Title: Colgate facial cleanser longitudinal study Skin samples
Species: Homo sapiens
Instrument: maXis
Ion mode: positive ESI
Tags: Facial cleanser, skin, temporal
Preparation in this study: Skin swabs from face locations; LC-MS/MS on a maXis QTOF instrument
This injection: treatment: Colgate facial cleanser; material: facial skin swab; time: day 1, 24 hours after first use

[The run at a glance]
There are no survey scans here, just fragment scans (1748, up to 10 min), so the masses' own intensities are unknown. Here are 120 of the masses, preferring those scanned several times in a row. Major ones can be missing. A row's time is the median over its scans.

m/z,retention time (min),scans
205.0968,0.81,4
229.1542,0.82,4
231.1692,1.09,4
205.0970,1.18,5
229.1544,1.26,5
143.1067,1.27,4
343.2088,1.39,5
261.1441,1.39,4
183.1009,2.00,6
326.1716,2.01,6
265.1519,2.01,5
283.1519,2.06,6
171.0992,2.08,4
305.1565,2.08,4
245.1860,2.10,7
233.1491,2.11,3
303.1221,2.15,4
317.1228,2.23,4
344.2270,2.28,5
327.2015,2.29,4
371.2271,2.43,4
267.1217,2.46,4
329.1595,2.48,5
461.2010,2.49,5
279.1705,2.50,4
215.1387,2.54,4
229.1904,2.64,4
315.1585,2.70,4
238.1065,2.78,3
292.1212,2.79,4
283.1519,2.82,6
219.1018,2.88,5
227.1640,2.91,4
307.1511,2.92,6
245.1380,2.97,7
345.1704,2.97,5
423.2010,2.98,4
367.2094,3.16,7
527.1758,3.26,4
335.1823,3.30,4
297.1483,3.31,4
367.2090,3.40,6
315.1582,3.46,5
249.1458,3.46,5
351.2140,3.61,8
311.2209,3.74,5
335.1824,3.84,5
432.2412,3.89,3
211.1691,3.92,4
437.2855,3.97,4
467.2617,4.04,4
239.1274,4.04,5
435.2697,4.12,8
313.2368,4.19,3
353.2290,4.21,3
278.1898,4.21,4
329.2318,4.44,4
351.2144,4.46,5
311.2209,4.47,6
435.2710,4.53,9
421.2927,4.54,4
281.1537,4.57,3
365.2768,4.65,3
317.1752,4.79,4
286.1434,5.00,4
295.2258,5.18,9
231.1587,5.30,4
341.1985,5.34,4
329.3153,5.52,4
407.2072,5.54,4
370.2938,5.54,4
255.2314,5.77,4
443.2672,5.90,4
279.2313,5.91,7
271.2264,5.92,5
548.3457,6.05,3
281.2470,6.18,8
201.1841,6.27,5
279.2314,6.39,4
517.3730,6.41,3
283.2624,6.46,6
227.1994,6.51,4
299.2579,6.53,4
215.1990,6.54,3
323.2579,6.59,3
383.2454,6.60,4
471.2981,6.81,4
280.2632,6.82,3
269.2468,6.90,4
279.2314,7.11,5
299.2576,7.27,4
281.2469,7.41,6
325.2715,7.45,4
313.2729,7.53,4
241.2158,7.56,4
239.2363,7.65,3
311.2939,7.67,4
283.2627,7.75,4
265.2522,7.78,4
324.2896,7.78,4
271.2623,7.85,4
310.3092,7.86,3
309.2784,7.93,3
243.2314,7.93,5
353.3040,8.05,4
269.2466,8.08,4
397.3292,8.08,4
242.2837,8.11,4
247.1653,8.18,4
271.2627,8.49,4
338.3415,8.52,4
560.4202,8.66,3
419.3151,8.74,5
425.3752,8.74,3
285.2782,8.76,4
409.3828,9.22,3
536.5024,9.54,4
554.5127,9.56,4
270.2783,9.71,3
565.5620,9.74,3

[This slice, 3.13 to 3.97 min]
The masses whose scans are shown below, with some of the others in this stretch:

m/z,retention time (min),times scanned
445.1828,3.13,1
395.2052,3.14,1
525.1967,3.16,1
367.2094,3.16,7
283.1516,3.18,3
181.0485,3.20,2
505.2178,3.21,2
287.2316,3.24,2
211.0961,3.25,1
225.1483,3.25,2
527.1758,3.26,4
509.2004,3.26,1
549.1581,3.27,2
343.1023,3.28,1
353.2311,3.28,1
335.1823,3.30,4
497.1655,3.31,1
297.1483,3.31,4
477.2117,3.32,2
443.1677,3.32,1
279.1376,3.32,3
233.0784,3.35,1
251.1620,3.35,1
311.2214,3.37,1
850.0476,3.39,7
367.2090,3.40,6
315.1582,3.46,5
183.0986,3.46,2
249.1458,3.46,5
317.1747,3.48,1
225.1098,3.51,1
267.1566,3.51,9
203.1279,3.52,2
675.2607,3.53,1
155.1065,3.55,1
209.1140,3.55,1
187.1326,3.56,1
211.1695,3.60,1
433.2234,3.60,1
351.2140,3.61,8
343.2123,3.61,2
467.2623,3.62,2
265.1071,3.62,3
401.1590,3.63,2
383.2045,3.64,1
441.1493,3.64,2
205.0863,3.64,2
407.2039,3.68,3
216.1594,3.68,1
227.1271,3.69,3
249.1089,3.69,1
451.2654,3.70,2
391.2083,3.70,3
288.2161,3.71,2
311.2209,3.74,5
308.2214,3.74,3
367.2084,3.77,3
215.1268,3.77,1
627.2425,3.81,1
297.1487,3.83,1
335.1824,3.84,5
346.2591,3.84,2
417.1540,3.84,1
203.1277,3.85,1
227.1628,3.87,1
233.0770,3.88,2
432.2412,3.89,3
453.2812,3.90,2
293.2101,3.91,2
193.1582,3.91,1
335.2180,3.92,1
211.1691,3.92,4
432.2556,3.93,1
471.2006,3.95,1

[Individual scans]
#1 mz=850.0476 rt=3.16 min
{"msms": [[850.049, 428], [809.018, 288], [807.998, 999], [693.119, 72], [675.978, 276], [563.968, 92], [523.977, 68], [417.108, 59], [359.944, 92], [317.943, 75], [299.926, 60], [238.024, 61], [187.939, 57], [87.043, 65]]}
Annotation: Precursor loses C3H6 to 807.998. Low-mass fragments fit 87.043 C4H7O2+.

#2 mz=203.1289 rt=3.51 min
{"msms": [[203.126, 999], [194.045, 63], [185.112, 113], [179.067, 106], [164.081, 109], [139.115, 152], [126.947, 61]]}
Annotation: Composition C10H19O4+; not identified further. This scan alone may not settle the call.

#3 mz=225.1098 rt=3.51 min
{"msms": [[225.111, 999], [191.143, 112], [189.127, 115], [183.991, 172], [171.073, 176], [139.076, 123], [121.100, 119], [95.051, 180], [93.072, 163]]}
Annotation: Tentative composition C10H18NaO4+. This scan alone may not settle the call.

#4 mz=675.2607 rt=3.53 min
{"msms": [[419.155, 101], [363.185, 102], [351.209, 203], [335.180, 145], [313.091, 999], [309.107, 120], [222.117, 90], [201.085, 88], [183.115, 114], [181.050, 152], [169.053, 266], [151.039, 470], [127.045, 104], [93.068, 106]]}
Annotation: Tentative composition C34H43O14+. This scan alone may not settle the call. Confidence 0.88.
Peaks: 419.155 = C18H27O11+; 351.209 = C27H27+; 335.180 = C26H23+; 313.091 = C14H17O8+; 181.050 = C9H9O4+; 151.039 = C8H7O3+; 93.068 = C7H9+
Chance of each structure for C34H42O14 [M+H]+: COc1cc(CC(CO)C(CO)Cc2ccc(OC3OC(COC(=O)c4ccc(O)c(OC)c4)C(O)C(O)C3O)c(OC)c2)ccc1O (0.16); not listed (0.84)

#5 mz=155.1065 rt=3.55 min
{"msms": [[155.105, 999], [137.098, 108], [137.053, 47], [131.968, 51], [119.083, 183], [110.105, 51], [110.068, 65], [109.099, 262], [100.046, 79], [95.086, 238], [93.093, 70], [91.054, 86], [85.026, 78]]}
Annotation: Composition C9H15O2+; not identified further. This scan alone may not settle the call.

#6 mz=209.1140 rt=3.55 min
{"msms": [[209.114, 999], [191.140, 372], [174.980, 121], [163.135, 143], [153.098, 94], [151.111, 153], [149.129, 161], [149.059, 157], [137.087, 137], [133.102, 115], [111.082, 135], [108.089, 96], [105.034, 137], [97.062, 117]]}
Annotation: Tentative composition C10H18NaO3+. This scan alone may not settle the call.

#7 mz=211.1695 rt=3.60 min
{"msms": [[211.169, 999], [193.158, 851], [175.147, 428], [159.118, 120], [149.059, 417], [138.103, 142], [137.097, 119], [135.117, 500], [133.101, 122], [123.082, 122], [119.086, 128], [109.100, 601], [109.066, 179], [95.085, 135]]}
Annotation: Composition C13H23O2+; not identified further. Confidence 1.00.
Peaks: 211.169 = C13H23O2+ (precursor); 193.158 = C13H21O+ (loss of H2O); 175.147 = C13H19+ (loss of 2 H2O); 159.118 = C12H15+; 137.097 = C9H13O+ (loss of C4H10O); 135.117 = C10H15+ (loss of C3H8O2); 133.101 = C10H13+; 109.100 = C8H13+; 95.085 = C7H11+

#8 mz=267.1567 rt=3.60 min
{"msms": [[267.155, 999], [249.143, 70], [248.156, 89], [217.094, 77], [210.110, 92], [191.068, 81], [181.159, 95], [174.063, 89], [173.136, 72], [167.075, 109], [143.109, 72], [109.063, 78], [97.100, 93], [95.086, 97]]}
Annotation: Low-mass fragments fit 97.100 C7H13+, 95.086 C7H11+.

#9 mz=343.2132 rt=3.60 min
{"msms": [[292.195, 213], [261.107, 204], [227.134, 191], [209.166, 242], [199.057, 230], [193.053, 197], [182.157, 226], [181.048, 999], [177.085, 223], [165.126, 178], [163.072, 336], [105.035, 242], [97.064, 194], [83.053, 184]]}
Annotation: No annotation.

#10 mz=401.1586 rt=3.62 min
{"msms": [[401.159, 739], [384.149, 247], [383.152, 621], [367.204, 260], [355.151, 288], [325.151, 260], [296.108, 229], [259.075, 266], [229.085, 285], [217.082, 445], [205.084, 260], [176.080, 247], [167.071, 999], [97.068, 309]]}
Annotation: Composition C22H25O7+; not identified further. This scan alone may not settle the call. Some main peaks are unassigned, so the spectrum may be mixed.

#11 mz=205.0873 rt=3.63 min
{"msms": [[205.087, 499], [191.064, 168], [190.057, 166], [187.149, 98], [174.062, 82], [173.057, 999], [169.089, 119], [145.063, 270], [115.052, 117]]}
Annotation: Tentative composition C12H13O3+. This scan alone may not settle the call. Some main peaks are unassigned, so the spectrum may be mixed.

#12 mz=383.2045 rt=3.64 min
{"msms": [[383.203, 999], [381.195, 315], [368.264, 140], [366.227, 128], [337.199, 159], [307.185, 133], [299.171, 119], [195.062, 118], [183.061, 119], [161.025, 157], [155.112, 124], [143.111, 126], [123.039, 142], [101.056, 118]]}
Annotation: Precursor loses CH2O2 to 337.199.

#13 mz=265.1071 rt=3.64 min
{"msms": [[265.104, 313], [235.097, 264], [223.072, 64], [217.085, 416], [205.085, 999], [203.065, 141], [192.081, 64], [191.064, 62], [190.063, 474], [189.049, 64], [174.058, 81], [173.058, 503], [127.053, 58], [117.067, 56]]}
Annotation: Composition C14H17O5+; not identified further. This scan alone may not settle the call. Confidence 0.97.
Peaks: 265.104 = C14H17O5+ (precursor); 235.097 = C13H15O4+ (loss of CH2O); 217.085 = C13H13O3+ (loss of CH4O2); 205.085 = C12H13O3+ (loss of C2H4O2); 173.058 = C11H9O2+ (loss of C3H8O3)

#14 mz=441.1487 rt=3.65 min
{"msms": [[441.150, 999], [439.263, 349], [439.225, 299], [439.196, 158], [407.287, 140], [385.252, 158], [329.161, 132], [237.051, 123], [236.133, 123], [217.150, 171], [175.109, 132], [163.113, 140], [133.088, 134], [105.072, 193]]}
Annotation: Tentative composition C22H26NaO8+. This scan alone may not settle the call. Some main peaks are unassigned, so the spectrum may be mixed.

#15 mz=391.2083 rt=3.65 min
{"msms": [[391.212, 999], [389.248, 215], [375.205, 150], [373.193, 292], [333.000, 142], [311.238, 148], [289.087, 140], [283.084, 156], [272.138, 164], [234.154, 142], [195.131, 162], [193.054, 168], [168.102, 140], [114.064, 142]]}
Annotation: Tentative composition C20H32NaO6+. This scan alone may not settle the call.

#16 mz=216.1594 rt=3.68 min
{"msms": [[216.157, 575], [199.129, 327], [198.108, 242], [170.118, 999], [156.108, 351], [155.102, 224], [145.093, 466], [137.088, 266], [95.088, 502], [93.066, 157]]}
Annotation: Likely formula C11H21NO3 ([M+H]+, ion C11H22NO3+). Some main peaks are unassigned, so the spectrum may be mixed.

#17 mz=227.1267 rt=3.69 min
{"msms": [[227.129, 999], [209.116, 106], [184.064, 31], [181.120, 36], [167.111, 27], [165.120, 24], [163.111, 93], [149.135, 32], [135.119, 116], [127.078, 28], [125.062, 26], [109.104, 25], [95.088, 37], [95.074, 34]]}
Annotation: Composition C12H19O4+; not identified further.

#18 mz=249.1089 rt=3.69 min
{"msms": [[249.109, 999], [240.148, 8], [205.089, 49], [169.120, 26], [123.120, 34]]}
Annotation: Tentative composition C12H18NaO4+.

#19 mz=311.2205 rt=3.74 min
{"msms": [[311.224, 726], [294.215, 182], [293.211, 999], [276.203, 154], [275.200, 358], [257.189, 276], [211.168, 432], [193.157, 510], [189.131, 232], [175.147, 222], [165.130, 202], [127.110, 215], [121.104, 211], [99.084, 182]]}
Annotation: Composition C18H31O4+; not identified further. Confidence 0.98.
Peaks: 311.224 = C18H31O4+ (precursor); 293.211 = C18H29O3+ (loss of H2O); 275.200 = C18H27O2+ (loss of 2 H2O); 257.189 = C18H25O+ (loss of 3 H2O); 211.168 = C13H23O2+; 193.157 = C13H21O+; 175.147 = C13H19+

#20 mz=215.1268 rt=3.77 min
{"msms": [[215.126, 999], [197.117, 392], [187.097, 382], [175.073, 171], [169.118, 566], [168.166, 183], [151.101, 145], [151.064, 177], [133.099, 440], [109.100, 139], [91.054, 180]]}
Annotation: Tentative composition C11H19O4+.

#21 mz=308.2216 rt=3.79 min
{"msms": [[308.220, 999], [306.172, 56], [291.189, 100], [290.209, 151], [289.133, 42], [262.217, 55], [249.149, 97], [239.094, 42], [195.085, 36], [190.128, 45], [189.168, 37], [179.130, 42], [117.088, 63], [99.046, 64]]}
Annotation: Likely formula C18H29NO3 ([M+H]+, ion C18H30NO3+).

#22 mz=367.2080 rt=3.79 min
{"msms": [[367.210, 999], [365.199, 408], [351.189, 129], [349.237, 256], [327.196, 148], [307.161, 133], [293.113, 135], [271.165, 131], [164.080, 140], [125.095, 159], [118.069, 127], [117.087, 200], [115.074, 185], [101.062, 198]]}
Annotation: Tentative composition C18H32NaO6+. This scan alone may not settle the call.

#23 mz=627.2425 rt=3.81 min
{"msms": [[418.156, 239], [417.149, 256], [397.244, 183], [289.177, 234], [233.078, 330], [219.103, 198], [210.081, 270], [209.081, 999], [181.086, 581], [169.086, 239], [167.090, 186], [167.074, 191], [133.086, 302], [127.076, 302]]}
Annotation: Tentative composition C31H40NaO12+. This scan alone may not settle the call. Confidence 0.78.
Peaks: 417.149 = C20H26NaO8+; 233.078 = C11H14NaO4+; 219.103 = C13H15O3+; 209.081 = C11H13O4+; 181.086 = C10H13O3+; 169.086 = C9H13O3+; 133.086 = C6H13O3+; 127.076 = C7H11O2+

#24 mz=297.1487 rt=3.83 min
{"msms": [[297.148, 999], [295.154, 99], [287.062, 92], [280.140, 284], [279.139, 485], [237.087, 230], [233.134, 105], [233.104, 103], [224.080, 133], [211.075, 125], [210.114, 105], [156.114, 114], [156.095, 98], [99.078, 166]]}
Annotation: Likely formula C19H20O3 ([M+H]+, ion C19H21O3+).

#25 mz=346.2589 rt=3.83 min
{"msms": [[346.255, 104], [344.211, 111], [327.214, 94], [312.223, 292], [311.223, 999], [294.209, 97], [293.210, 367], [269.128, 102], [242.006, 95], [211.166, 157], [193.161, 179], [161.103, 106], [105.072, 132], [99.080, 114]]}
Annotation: Tentative composition C18H36NO5+. Confidence 0.60.
Peaks: 346.255 = C18H36NO5+ (precursor); 311.223 = C18H31O4+ (loss of H2O + NH3); 293.210 = C18H29O3+ (loss of 2 H2O + NH3); 99.080 = C6H11O+

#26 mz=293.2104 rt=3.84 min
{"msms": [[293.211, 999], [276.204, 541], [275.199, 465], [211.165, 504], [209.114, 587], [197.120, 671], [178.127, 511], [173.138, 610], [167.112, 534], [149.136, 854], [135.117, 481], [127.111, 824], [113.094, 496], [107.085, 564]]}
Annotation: Tentative composition C18H29O3+. Some main peaks are unassigned, so the spectrum may be mixed.

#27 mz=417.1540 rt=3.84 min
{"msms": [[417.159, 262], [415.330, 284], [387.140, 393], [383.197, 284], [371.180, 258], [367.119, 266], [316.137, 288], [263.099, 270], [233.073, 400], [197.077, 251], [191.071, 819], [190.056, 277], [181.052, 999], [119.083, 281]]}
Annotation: Not annotated.

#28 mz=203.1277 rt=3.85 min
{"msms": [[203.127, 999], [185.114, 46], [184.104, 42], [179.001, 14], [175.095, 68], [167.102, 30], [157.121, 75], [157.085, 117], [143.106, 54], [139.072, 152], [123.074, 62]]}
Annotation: Likely formula C10H18O4 ([M+H]+, ion C10H19O4+).

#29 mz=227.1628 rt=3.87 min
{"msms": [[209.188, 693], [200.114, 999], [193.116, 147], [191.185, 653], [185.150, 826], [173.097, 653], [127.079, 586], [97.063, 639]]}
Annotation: Tentative composition C13H23O3+. This scan alone may not settle the call.

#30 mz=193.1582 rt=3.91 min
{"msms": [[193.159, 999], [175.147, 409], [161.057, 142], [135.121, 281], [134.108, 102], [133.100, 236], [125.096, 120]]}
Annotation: Likely formula C13H20O ([M+H]+, ion C13H21O+). Confidence 0.76.
Peaks: 193.159 = C13H21O+ (precursor); 175.147 = C13H19+ (loss of H2O); 133.100 = C10H13+ (loss of C3H8O); 125.096 = C8H13O+ (loss of C5H8)
Chance of each structure for C13H20O [M+H]+: 1-(3-methyl-6-prop-1-en-2-ylcyclohex-2-en-1-yl)propan-2-one, C=C(C)C1CCC(C)=CC1CC(C)=O (0.08); CC(=O)CCC1=C(C)C=CCC1(C)C (0.08); not listed (0.84)

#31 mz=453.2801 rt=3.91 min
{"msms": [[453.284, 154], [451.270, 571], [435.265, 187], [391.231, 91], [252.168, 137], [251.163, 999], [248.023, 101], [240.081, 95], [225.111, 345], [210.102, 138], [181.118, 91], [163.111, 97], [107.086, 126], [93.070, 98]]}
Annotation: Low-mass fragments fit 107.086 C8H11+, 93.070 C7H9+.

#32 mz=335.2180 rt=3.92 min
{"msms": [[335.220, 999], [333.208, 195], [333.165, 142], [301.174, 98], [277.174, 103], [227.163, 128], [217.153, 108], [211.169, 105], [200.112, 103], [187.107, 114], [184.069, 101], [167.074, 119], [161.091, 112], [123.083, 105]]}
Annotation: Tentative composition C20H31O4+. This scan alone may not settle the call.

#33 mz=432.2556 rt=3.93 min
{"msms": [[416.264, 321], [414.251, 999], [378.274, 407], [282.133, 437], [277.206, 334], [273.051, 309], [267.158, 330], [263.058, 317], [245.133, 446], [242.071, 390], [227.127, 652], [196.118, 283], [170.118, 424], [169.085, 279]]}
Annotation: Low-mass fragments fit 170.118 C9H16NO2+.

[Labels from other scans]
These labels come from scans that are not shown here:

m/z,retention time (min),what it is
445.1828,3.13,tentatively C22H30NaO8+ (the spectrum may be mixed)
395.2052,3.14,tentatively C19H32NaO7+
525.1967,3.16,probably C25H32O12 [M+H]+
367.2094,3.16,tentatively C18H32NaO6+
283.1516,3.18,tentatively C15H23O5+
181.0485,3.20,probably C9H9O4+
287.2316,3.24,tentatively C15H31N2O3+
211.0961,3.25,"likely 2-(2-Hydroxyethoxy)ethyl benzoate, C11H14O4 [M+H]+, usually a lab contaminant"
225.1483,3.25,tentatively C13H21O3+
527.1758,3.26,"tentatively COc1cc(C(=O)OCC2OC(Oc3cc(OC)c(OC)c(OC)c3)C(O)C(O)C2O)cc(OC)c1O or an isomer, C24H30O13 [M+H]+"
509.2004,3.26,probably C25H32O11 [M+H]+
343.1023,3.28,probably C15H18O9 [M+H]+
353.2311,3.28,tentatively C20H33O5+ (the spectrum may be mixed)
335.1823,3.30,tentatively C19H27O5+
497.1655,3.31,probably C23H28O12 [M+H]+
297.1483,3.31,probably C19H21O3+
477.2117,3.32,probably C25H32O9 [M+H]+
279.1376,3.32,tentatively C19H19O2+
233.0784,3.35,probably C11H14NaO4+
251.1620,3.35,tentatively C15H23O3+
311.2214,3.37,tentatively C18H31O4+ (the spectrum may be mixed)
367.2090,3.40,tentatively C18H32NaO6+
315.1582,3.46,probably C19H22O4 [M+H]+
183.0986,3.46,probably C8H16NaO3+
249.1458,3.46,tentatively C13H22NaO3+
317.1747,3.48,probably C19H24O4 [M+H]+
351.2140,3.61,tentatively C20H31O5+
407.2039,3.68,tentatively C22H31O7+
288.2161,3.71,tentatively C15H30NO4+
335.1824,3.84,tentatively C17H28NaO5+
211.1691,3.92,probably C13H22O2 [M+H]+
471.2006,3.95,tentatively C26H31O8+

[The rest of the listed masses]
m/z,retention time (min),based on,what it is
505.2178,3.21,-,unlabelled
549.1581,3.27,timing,probably [M+Na]+ of the molecule that gives 527.1758 (C24H30O13)
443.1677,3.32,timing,"probably [2M+Na]+ of the molecule that gives 211.0961 (likely 2-(2-Hydroxyethoxy)ethyl benzoate), usually a lab contaminant"
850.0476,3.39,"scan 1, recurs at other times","unlabelled (perhaps background, or a peak's tail)"
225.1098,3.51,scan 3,tentatively C10H18NaO4+
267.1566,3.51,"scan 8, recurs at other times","unlabelled (perhaps background, or a peak's tail)"
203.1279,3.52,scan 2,probably C10H19O4+
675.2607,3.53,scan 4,tentatively C34H43O14+
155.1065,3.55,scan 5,probably C9H15O2+
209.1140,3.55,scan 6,tentatively C10H18NaO3+
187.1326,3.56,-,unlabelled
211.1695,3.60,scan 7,C13H23O2+
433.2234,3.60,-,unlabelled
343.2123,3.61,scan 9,unlabelled
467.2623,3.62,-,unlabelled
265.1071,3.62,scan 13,probably C14H17O5+
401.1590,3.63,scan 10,probably C22H25O7+ (the spectrum may be mixed)
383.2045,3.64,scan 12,unlabelled
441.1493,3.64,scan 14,tentatively C22H26NaO8+ (the spectrum may be mixed)
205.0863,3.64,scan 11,tentatively C12H13O3+ (the spectrum may be mixed)
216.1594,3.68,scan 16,probably C11H21NO3 [M+H]+ (the spectrum may be mixed)
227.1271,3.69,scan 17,probably C12H19O4+
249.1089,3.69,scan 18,tentatively C12H18NaO4+
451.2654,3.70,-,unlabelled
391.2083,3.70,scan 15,tentatively C20H32NaO6+
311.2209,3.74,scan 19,C18H31O4+
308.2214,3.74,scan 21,probably C18H29NO3 [M+H]+
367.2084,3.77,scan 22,tentatively C18H32NaO6+
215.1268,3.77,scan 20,tentatively C11H19O4+
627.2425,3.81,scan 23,tentatively C31H40NaO12+
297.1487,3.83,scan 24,probably C19H20O3 [M+H]+
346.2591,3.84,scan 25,tentatively C18H36NO5+
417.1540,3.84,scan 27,unlabelled
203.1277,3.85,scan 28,probably C10H18O4 [M+H]+
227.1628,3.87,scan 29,tentatively C13H23O3+
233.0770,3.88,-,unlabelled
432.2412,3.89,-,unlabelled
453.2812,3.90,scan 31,unlabelled
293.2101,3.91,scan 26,tentatively C18H29O3+ (the spectrum may be mixed)
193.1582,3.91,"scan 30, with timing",probably [M+H-H2O]+ of the molecule that gives 211.1691 (C13H22O2)
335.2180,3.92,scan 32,tentatively C20H31O4+
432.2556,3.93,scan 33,unlabelled

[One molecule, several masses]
- At 3.25 min, 2 masses probably come from one molecule, likely 2-(2-Hydroxyethoxy)ethyl benzoate (C11H14O4), usually a lab contaminant: 211.0961 [M+H]+ and 443.1677 [2M+Na]+.
- At 3.26 min, 2 masses probably come from one molecule, tentatively COc1cc(C(=O)OCC2OC(Oc3cc(OC)c(OC)c(OC)c3)C(O)C(O)C2O)cc(OC)c1O or an isomer (C24H30O13): 527.1758 [M+H]+ and 549.1581 [M+Na]+.
- At 3.92 min, 2 masses probably come from one molecule, C13H22O2: 211.1691 [M+H]+ and 193.1582 [M+H-H2O]+.